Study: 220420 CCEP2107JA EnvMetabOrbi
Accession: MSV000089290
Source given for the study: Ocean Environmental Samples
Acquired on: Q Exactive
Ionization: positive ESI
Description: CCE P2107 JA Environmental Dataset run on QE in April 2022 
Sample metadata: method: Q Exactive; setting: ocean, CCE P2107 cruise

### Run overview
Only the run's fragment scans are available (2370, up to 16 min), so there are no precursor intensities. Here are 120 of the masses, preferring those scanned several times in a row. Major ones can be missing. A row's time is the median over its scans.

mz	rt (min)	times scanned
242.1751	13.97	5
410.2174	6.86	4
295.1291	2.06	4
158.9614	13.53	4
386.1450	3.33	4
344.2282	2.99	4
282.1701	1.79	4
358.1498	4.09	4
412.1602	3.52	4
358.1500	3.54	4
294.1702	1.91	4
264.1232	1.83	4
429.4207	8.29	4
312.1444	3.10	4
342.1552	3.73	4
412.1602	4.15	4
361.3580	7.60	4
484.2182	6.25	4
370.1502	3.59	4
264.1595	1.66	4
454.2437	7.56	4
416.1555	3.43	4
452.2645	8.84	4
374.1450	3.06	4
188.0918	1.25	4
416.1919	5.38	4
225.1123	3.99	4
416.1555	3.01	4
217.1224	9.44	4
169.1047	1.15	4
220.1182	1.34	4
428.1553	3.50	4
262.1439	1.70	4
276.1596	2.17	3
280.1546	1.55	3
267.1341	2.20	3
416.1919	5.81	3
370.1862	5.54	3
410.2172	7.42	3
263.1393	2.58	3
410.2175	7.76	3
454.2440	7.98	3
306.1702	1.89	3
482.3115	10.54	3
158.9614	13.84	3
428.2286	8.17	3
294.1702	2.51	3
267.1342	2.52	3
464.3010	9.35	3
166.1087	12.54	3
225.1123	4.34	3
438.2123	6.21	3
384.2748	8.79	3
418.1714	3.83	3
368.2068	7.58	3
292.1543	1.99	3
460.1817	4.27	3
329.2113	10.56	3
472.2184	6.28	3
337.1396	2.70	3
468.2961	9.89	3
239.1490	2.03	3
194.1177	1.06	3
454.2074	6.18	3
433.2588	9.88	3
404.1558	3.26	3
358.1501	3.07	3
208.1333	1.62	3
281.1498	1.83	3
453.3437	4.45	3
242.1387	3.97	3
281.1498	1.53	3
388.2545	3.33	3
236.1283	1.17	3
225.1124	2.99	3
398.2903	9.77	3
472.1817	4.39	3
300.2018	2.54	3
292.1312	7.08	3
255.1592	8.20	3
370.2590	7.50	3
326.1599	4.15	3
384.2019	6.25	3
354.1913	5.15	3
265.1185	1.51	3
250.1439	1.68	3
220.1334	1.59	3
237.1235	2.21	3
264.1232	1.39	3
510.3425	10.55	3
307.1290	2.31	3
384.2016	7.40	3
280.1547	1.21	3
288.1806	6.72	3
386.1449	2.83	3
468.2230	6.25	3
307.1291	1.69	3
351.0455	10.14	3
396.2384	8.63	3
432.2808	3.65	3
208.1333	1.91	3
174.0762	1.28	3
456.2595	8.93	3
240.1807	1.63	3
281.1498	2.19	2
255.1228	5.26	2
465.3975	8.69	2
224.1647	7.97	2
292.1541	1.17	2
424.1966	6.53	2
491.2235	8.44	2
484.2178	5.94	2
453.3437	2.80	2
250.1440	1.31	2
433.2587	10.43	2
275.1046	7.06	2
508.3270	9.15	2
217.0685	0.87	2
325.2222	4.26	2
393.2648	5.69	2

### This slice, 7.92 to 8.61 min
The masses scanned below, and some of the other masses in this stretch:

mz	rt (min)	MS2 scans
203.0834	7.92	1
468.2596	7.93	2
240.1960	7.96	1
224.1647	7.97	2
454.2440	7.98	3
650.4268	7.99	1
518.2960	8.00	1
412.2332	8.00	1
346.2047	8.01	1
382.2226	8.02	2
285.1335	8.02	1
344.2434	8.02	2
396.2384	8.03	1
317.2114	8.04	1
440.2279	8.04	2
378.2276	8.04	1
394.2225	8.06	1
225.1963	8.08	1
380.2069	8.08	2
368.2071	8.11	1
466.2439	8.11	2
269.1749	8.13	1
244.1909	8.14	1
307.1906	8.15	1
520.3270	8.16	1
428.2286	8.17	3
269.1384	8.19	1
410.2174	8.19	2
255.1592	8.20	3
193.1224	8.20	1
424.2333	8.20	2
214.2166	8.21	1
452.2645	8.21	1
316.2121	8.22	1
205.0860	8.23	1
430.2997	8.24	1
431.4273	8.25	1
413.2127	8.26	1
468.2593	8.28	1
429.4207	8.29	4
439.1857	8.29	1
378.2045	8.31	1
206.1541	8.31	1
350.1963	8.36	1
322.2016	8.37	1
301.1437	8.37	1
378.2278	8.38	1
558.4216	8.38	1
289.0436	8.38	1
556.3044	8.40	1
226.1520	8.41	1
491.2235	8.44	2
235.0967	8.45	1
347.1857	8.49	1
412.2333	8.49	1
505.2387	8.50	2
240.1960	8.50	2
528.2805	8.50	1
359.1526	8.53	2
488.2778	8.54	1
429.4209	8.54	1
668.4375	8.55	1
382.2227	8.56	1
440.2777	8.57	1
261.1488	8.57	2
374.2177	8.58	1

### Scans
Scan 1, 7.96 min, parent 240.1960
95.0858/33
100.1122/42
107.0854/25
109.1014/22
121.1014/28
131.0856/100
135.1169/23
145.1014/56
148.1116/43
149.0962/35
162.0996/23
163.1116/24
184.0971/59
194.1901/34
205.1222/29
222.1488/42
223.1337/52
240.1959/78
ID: Composition C14H26NO2+; not identified further.
Peaks: 95.0858 = C7H11+; 107.0854 = C8H11+; 109.1014 = C8H13+; 121.1014 = C9H13+; 131.0856 = C10H11+; 135.1169 = C10H15+; 145.1014 = C11H13+; 163.1116 = C11H15O+; 194.1901 = C13H24N+ loss of CH2O2; 240.1959 = C14H26NO2+ precursor

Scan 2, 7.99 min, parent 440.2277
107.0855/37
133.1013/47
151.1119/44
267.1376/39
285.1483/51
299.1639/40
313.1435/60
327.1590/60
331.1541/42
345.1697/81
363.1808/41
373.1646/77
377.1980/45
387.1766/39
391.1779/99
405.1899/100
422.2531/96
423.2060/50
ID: Composition C22H34NO8+; not identified further.
Peaks: 107.0855 = C8H11+; 133.1013 = C10H13+; 151.1119 = C10H15O+; 299.1639 = C19H23O3+; 313.1435 = C19H21O4+; 327.1590 = C20H23O4+; 331.1541 = C19H23O5+; 345.1697 = C20H25O5+; 363.1808 = C20H27O6+ loss of C2H7NO2; 373.1646 = C21H25O6+; 405.1899 = C22H29O7+ loss of H2O + NH3

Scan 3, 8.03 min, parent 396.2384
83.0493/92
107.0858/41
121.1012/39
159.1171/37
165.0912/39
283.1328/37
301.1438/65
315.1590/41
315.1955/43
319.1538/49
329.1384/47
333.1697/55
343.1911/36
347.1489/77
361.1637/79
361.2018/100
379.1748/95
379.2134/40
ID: Likely formula C21H30O6 ([M+NH4]+, ion C21H34NO6+).
Peaks: 83.0493 = C5H7O+; 107.0858 = C8H11+; 121.1012 = C9H13+; 159.1171 = C12H15+; 165.0912 = C10H13O2+; 283.1328 = C18H19O3+; 301.1438 = C18H21O4+; 315.1590 = C19H23O4+; 315.1955 = C20H27O3+; 319.1538 = C18H23O5+; 333.1697 = C19H25O5+; 343.1911 = C21H27O4+ loss of 2 H2O + NH3; 361.2018 = C21H29O5+ loss of H2O + NH3

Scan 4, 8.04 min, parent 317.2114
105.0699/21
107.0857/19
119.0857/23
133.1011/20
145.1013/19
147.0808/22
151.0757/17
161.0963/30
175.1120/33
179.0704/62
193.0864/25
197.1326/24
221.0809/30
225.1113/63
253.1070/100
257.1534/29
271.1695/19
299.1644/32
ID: Likely formula C20H28O3 ([M+H]+, ion C20H29O3+).
Peaks: 105.0699 = C8H9+; 107.0857 = C8H11+; 119.0857 = C9H11+; 133.1011 = C10H13+; 145.1013 = C11H13+; 147.0808 = C10H11O+; 151.0757 = C9H11O2+; 161.0963 = C11H13O+; 175.1120 = C12H15O+; 179.0704 = C10H11O3+; 193.0864 = C11H13O3+; 197.1326 = C15H17+; 257.1534 = C17H21O2+ loss of C3H8O; 271.1695 = C18H23O2+ loss of C2H6O

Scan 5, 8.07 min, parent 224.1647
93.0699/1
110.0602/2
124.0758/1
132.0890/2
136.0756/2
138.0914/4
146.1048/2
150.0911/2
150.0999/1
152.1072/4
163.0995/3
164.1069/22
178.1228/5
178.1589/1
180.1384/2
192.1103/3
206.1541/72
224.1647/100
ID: Likely formula C13H21NO2 ([M+H]+, ion C13H22NO2+).
Peaks: 138.0914 = C8H12NO+ loss of C5H10O; 152.1072 = C9H14NO+ loss of C4H8O; 164.1069 = C10H14NO+ loss of C3H8O; 178.1228 = C11H16NO+ loss of C2H6O; 206.1541 = C13H20NO+ loss of H2O; 224.1647 = C13H22NO2+ precursor

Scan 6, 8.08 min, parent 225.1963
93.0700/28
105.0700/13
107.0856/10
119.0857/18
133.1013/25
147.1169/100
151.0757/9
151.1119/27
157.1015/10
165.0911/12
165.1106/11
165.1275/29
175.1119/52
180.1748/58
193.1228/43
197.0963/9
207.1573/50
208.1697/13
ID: Composition C13H25N2O+; not identified further. A better scan would help confirm this.
Peaks: 93.0700 = C7H9+; 105.0700 = C8H9+; 107.0856 = C8H11+; 119.0857 = C9H11+; 133.1013 = C10H13+; 147.1169 = C11H15+; 151.1119 = C10H15O+ loss of C3H10N2; 165.1275 = C11H17O+ loss of C2H8N2; 180.1748 = C12H22N+ loss of CH3NO; 208.1697 = C13H22NO+ loss of NH3

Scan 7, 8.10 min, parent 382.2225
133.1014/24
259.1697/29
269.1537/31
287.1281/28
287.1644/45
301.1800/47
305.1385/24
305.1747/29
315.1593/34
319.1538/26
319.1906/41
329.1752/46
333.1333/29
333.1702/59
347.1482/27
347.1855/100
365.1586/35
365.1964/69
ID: Likely formula C20H28O6 ([M+NH4]+, ion C20H32NO6+).
Peaks: 133.1014 = C10H13+; 259.1697 = C17H23O2+; 269.1537 = C18H21O2+; 287.1281 = C17H19O4+; 287.1644 = C18H23O3+; 301.1800 = C19H25O3+; 305.1385 = C17H21O5+; 305.1747 = C18H25O4+ loss of C2H7NO2; 315.1593 = C19H23O4+; 319.1538 = C18H23O5+; 319.1906 = C19H27O4+ loss of CH5NO2; 329.1752 = C20H25O4+ loss of 2 H2O + NH3; 333.1702 = C19H25O5+; 347.1855 = C20H27O5+ loss of H2O + NH3; 365.1964 = C20H29O6+ loss of NH3

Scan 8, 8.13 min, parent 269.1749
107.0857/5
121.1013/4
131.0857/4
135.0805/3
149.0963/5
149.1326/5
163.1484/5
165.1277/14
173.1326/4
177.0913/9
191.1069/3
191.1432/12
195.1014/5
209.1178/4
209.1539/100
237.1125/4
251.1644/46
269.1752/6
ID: Likely formula C15H24O4 ([M+H]+, ion C15H25O4+).
Peaks: 107.0857 = C8H11+; 121.1013 = C9H13+; 149.0963 = C10H13O+; 149.1326 = C11H17+; 163.1484 = C12H19+; 165.1277 = C11H17O+; 173.1326 = C13H17+; 191.1432 = C13H19O+ loss of C2H6O3; 195.1014 = C11H15O3+ loss of C4H10O; 209.1178 = C12H17O3+ loss of C3H8O; 209.1539 = C13H21O2+ loss of C2H4O2; 251.1644 = C15H23O3+ loss of H2O; 269.1752 = C15H25O4+ precursor

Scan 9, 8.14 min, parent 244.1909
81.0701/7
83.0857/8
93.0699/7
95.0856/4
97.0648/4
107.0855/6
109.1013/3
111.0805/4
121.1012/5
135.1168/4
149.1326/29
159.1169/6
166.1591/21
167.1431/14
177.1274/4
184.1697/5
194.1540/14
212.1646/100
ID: Likely formula C13H25NO3 ([M+H]+, ion C13H26NO3+).
Peaks: 81.0701 = C6H9+; 83.0857 = C6H11+; 93.0699 = C7H9+; 95.0856 = C7H11+; 107.0855 = C8H11+; 121.1012 = C9H13+; 149.1326 = C11H17+; 159.1169 = C12H15+; 166.1591 = C11H20N+ loss of C2H6O3; 167.1431 = C11H19O+ loss of C2H7NO2; 177.1274 = C12H17O+; 184.1697 = C11H22NO+ loss of C2H4O2; 194.1540 = C12H20NO+; 212.1646 = C12H22NO2+ loss of CH4O

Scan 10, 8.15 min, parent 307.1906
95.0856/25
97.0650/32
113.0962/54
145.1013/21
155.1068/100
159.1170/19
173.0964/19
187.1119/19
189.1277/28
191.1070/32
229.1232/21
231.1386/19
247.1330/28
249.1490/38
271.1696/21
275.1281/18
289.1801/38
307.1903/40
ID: Composition C18H27O4+; not identified further.
Peaks: 95.0856 = C7H11+; 97.0650 = C6H9O+; 113.0962 = C7H13O+; 145.1013 = C11H13+; 155.1068 = C9H15O2+; 159.1170 = C12H15+; 173.0964 = C12H13O+; 187.1119 = C13H15O+; 189.1277 = C13H17O+; 191.1070 = C12H15O2+; 229.1232 = C15H17O2+; 231.1386 = C15H19O2+ loss of C3H8O2; 247.1330 = C15H19O3+ loss of C3H8O; 249.1490 = C15H21O3+ loss of C3H6O; 271.1696 = C18H23O2+ loss of 2 H2O; 289.1801 = C18H25O3+ loss of H2O; 307.1903 = C18H27O4+ precursor

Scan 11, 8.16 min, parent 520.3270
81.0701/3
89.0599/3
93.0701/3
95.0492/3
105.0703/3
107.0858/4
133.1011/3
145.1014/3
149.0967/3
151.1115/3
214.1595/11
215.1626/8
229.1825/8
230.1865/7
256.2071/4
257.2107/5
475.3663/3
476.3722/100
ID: Tentative composition C29H46NO7+. The call may need more than this one scan. Much of the strong signal is not assigned to this ion.

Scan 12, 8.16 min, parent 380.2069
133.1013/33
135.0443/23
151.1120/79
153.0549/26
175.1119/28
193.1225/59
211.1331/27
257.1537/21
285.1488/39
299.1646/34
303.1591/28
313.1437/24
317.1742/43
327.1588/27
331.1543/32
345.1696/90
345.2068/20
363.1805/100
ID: Likely formula C20H26O6 ([M+NH4]+, ion C20H30NO6+).
Peaks: 133.1013 = C10H13+; 135.0443 = C8H7O2+; 151.1120 = C10H15O+; 153.0549 = C8H9O3+; 175.1119 = C12H15O+; 193.1225 = C12H17O2+; 211.1331 = C12H19O3+; 257.1537 = C17H21O2+; 285.1488 = C18H21O3+; 299.1646 = C19H23O3+; 303.1591 = C18H23O4+ loss of C2H7NO2; 313.1437 = C19H21O4+; 317.1742 = C19H25O4+ loss of CH5NO2; 327.1588 = C20H23O4+ loss of 2 H2O + NH3; 331.1543 = C19H23O5+; 345.1696 = C20H25O5+ loss of H2O + NH3; 363.1805 = C20H27O6+ loss of NH3

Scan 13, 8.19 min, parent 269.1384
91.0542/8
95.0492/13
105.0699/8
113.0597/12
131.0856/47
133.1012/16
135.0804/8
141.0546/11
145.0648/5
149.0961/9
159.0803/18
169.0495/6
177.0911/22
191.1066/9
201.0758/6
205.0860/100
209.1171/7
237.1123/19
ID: Likely formula C14H20O5 ([M+H]+, ion C14H21O5+).
Peaks: 91.0542 = C7H7+; 95.0492 = C6H7O+; 105.0699 = C8H9+; 113.0597 = C6H9O2+; 131.0856 = C10H11+; 133.1012 = C10H13+; 135.0804 = C9H11O+; 141.0546 = C7H9O3+; 145.0648 = C10H9O+; 149.0961 = C10H13O+; 159.0803 = C11H11O+; 169.0495 = C8H9O4+; 177.0911 = C11H13O2+ loss of C3H8O3; 191.1066 = C12H15O2+ loss of C2H6O3; 201.0758 = C9H13O5+ loss of C5H8; 205.0860 = C12H13O3+; 209.1171 = C12H17O3+ loss of C2H4O2; 237.1123 = C13H17O4+ loss of CH4O

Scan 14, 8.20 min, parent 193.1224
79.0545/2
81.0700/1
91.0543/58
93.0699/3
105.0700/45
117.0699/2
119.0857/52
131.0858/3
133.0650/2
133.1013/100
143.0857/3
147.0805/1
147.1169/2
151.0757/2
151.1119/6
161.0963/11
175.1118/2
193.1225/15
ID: Composition C12H17O2+; not identified further.
Peaks: 91.0543 = C7H7+; 105.0700 = C8H9+ loss of C4H8O2; 119.0857 = C9H11+ loss of C3H6O2; 133.1013 = C10H13+ loss of C2H4O2; 151.1119 = C10H15O+ loss of C2H2O; 161.0963 = C11H13O+ loss of CH4O; 193.1225 = C12H17O2+ precursor

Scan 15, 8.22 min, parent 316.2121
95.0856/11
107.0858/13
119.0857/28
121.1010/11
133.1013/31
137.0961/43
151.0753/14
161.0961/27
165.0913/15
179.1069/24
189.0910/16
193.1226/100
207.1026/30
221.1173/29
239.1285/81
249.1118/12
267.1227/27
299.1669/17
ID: Fragments with one fitting formula: 137.0961 C9H13O+, 121.1010 C9H13+, 107.0858 C8H11+, 95.0856 C7H11+. Ranked ion formulas (unconfirmed): C16H30NO5+ 0.18.

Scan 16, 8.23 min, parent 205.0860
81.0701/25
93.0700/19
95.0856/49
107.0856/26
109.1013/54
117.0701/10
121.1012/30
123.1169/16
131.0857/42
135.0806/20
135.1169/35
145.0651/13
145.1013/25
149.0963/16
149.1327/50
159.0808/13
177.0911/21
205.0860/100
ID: Composition C12H13O3+; not identified further.
Peaks: 81.0701 = C6H9+; 93.0700 = C7H9+; 107.0856 = C8H11+ loss of C4H2O3; 117.0701 = C9H9+ loss of C3H4O3; 121.1012 = C9H13+ loss of C3O3; 131.0857 = C10H11+ loss of C2H2O3; 135.0806 = C9H11O+ loss of C3H2O2; 145.0651 = C10H9O+ loss of C2H4O2; 149.0963 = C10H13O+ loss of C2O2; 159.0808 = C11H11O+ loss of CH2O2; 177.0911 = C11H13O2+ loss of CO; 205.0860 = C12H13O3+ precursor

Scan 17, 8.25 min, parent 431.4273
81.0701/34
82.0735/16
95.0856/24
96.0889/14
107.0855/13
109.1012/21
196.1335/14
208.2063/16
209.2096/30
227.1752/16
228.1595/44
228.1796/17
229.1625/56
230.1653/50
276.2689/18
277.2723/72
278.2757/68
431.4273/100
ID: Fragments with one fitting formula: 109.1012 C8H13+, 107.0855 C8H11+, 95.0856 C7H11+, 81.0701 C6H9+.

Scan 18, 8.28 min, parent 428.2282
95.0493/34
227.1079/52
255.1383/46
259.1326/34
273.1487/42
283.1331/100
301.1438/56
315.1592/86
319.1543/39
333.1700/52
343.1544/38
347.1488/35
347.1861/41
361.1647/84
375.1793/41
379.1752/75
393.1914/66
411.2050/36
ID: Likely formula C21H30O8 ([M+NH4]+, ion C21H34NO8+).
Peaks: 95.0493 = C6H7O+; 283.1331 = C18H19O3+; 301.1438 = C18H21O4+; 315.1592 = C19H23O4+; 319.1543 = C18H23O5+; 333.1700 = C19H25O5+; 343.1544 = C20H23O5+; 347.1488 = C19H23O6+; 347.1861 = C20H27O5+; 361.1647 = C20H25O6+; 379.1752 = C20H27O7+; 393.1914 = C21H29O7+ loss of H2O + NH3

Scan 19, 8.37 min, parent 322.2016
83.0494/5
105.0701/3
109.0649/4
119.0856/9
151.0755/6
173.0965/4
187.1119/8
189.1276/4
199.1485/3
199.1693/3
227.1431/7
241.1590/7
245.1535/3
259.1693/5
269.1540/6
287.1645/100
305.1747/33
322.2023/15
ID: Likely formula C18H24O4 ([M+NH4]+, ion C18H28NO4+).
Possible structures for C18H24O4 [M+NH4]+ (probability): CC1=CC(=O)C(C)(CCC(=O)O)C2C3CC4CC12CC4(C)O3 14%; CC(C=CC1(O)C(C)=C(C2CC2)C(=O)CC1(C)C)=CC(=O)O 13%; C=CCC1=C(C)C(O)(C=CC(C)=CC(=O)O)C(C)(C)CC1=O 6%; CC12CCC34CC3(CC(=O)O)C(=O)CCC4C1(C)CCC2=O 6%; something else 61%
Peaks: 83.0494 = C5H7O+; 119.0856 = C9H11+; 151.0755 = C9H11O2+; 173.0965 = C12H13O+; 187.1119 = C13H15O+; 189.1276 = C13H17O+; 227.1431 = C16H19O+; 241.1590 = C17H21O+; 259.1693 = C17H23O2+ loss of CH5NO2; 269.1540 = C18H21O2+ loss of 2 H2O + NH3; 287.1645 = C18H23O3+ loss of H2O + NH3; 305.1747 = C18H25O4+ loss of NH3; 322.2023 = C18H28NO4+ precursor

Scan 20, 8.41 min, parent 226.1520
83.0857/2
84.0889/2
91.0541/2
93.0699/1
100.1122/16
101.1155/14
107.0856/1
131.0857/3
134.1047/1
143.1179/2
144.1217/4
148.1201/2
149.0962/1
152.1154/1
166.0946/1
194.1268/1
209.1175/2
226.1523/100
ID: Composition C13H21O3+; not identified further. What was isolated is the M+1 isotope of that ion.

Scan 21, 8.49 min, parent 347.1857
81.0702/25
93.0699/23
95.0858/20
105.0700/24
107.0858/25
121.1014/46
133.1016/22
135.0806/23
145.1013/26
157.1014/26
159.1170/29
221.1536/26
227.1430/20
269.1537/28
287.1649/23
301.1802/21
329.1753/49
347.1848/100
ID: Composition C20H27O5+; not identified further.
Peaks: 81.0702 = C6H9+; 93.0699 = C7H9+; 95.0858 = C7H11+; 105.0700 = C8H9+; 107.0858 = C8H11+; 121.1014 = C9H13+; 133.1016 = C10H13+; 135.0806 = C9H11O+; 145.1013 = C11H13+; 157.1014 = C12H13+; 159.1170 = C12H15+; 221.1536 = C14H21O2+; 227.1430 = C16H19O+; 269.1537 = C18H21O2+ loss of C2H6O3; 287.1649 = C18H23O3+ loss of C2H4O2; 301.1802 = C19H25O3+ loss of CH2O2; 329.1753 = C20H25O4+ loss of H2O; 347.1848 = C20H27O5+ precursor

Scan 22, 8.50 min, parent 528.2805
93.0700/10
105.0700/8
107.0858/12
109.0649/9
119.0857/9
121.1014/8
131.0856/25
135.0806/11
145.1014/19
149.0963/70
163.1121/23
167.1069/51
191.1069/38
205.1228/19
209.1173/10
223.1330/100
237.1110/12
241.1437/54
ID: Tentative composition C26H42NO10+.
Peaks: 93.0700 = C7H9+; 105.0700 = C8H9+; 107.0858 = C8H11+; 109.0649 = C7H9O+; 119.0857 = C9H11+; 121.1014 = C9H13+; 131.0856 = C10H11+; 135.0806 = C9H11O+; 145.1014 = C11H13+; 149.0963 = C10H13O+; 163.1121 = C11H15O+; 167.1069 = C10H15O2+; 191.1069 = C12H15O2+; 205.1228 = C13H17O2+; 209.1173 = C12H17O3+; 223.1330 = C13H19O3+; 241.1437 = C13H21O4+

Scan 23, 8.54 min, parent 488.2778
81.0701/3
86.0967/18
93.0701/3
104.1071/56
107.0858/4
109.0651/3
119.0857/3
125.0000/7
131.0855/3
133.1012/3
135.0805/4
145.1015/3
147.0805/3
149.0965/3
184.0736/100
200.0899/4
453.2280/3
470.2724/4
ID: Fragments are those of a lysophosphatidylcholine. Mass fits LPC 16:4, C24H42NO7P, as [M+H]+.
Peaks: 86.0967 = C5H12N+; 104.1071 = C5H14NO+; 125.0000 = C2H6O4P+; 184.0736 = C5H15NO4P+

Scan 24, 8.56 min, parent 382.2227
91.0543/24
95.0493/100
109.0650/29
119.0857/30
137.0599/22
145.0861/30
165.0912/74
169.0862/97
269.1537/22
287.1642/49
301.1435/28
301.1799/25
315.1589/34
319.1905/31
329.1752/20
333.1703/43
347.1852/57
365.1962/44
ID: Likely formula C20H28O6 ([M+NH4]+, ion C20H32NO6+).
Peaks: 91.0543 = C7H7+; 95.0493 = C6H7O+; 109.0650 = C7H9O+; 119.0857 = C9H11+; 137.0599 = C8H9O2+; 145.0861 = C7H13O3+; 165.0912 = C10H13O2+; 169.0862 = C9H13O3+; 269.1537 = C18H21O2+; 287.1642 = C18H23O3+; 301.1435 = C18H21O4+; 301.1799 = C19H25O3+; 315.1589 = C19H23O4+; 319.1905 = C19H27O4+ loss of CH5NO2; 329.1752 = C20H25O4+ loss of 2 H2O + NH3; 333.1703 = C19H25O5+; 347.1852 = C20H27O5+ loss of H2O + NH3; 365.1962 = C20H29O6+ loss of NH3

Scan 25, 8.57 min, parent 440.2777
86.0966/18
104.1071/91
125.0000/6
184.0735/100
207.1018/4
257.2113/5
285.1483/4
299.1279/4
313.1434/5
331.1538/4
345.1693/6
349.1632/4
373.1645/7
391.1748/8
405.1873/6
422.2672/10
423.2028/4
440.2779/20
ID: Fragments are those of a lysophosphatidylcholine. Mass fits LPC 12:0, C20H42NO7P, as [M+H]+.
Peaks: 86.0966 = C5H12N+; 104.1071 = C5H14NO+; 125.0000 = C2H6O4P+; 184.0735 = C5H15NO4P+; 207.1018 = C12H15O3+; 257.2113 = C15H29O3+; 422.2672 = C20H41NO6P+ loss of H2O; 440.2779 = C20H43NO7P+ precursor

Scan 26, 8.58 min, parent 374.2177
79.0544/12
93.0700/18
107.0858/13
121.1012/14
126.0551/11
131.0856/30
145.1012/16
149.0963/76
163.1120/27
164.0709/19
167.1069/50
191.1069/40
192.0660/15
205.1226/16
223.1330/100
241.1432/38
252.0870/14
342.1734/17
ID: Tentative composition C18H32NO7+.
Peaks: 79.0544 = C6H7+; 93.0700 = C7H9+; 107.0858 = C8H11+; 121.1012 = C9H13+; 126.0551 = C6H8NO2+; 131.0856 = C10H11+; 145.1012 = C11H13+; 149.0963 = C10H13O+; 163.1120 = C11H15O+; 164.0709 = C9H10NO2+; 167.1069 = C10H15O2+; 191.1069 = C12H15O2+; 192.0660 = C10H10NO3+; 205.1226 = C13H17O2+; 223.1330 = C13H19O3+; 241.1432 = C13H21O4+

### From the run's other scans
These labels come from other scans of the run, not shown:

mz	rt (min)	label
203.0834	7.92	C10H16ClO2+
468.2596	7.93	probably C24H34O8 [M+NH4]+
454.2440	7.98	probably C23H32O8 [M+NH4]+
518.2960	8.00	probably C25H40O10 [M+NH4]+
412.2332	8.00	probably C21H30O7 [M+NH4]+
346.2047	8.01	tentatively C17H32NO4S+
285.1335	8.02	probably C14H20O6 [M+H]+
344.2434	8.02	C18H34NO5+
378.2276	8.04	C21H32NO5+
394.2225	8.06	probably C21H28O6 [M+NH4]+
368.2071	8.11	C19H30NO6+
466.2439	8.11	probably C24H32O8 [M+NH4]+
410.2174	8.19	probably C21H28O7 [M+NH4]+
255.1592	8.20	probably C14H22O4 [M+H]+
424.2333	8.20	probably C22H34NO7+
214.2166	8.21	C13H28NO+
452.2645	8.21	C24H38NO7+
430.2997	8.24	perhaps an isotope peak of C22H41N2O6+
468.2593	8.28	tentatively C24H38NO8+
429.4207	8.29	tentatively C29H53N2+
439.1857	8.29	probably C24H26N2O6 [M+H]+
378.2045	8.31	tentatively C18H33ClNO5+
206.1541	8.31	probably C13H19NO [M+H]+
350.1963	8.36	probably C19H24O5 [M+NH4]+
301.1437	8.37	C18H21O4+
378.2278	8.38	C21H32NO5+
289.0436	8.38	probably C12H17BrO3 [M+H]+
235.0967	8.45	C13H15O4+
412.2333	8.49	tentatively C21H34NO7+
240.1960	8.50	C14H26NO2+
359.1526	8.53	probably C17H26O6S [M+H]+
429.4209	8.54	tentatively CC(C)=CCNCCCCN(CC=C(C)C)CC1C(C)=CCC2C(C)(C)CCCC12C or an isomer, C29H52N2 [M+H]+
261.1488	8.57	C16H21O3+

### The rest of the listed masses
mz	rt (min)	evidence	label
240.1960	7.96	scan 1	C14H26NO2+
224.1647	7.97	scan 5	probably C13H21NO2 [M+H]+
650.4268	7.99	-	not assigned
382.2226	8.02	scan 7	probably C20H28O6 [M+NH4]+
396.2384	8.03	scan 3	probably C21H30O6 [M+NH4]+
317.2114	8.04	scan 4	probably C20H28O3 [M+H]+
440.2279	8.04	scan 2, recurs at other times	C22H34NO8+ (perhaps background, or a peak's tail)
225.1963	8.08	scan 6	probably C13H25N2O+
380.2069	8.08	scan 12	probably C20H26O6 [M+NH4]+
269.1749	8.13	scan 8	probably C15H24O4 [M+H]+
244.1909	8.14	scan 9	probably C13H25NO3 [M+H]+
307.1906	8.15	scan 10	C18H27O4+
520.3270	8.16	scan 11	tentatively C29H46NO7+ (the spectrum may be mixed)
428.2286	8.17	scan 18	probably C21H30O8 [M+NH4]+
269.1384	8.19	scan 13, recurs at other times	probably C14H20O5 [M+H]+ (perhaps background, or a peak's tail)
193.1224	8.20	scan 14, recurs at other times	C12H17O2+ (perhaps background, or a peak's tail)
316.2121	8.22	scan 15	not assigned
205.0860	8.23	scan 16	C12H13O3+
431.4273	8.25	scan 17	not assigned
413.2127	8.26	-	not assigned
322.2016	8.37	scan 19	probably C18H24O4 [M+NH4]+
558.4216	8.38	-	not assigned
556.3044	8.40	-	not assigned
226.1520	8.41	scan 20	perhaps an isotope peak of C13H21O3+
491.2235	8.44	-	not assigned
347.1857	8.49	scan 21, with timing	probably [M+H-H2O]+ of the molecule that gives 382.2227 (C20H28O6)
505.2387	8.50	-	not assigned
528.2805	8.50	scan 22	tentatively C26H42NO10+
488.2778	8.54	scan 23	LPC 16:4, C24H42NO7P [M+H]+
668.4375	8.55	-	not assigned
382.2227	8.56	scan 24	probably C20H28O6 [M+NH4]+
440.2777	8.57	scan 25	LPC 12:0, C20H42NO7P [M+H]+
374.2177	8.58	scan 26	tentatively C18H32NO7+

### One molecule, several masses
- At 8.56 min, 2 masses probably come from one molecule, C20H28O6: 382.2227 [M+NH4]+ and 347.1857 [M+H-H2O]+.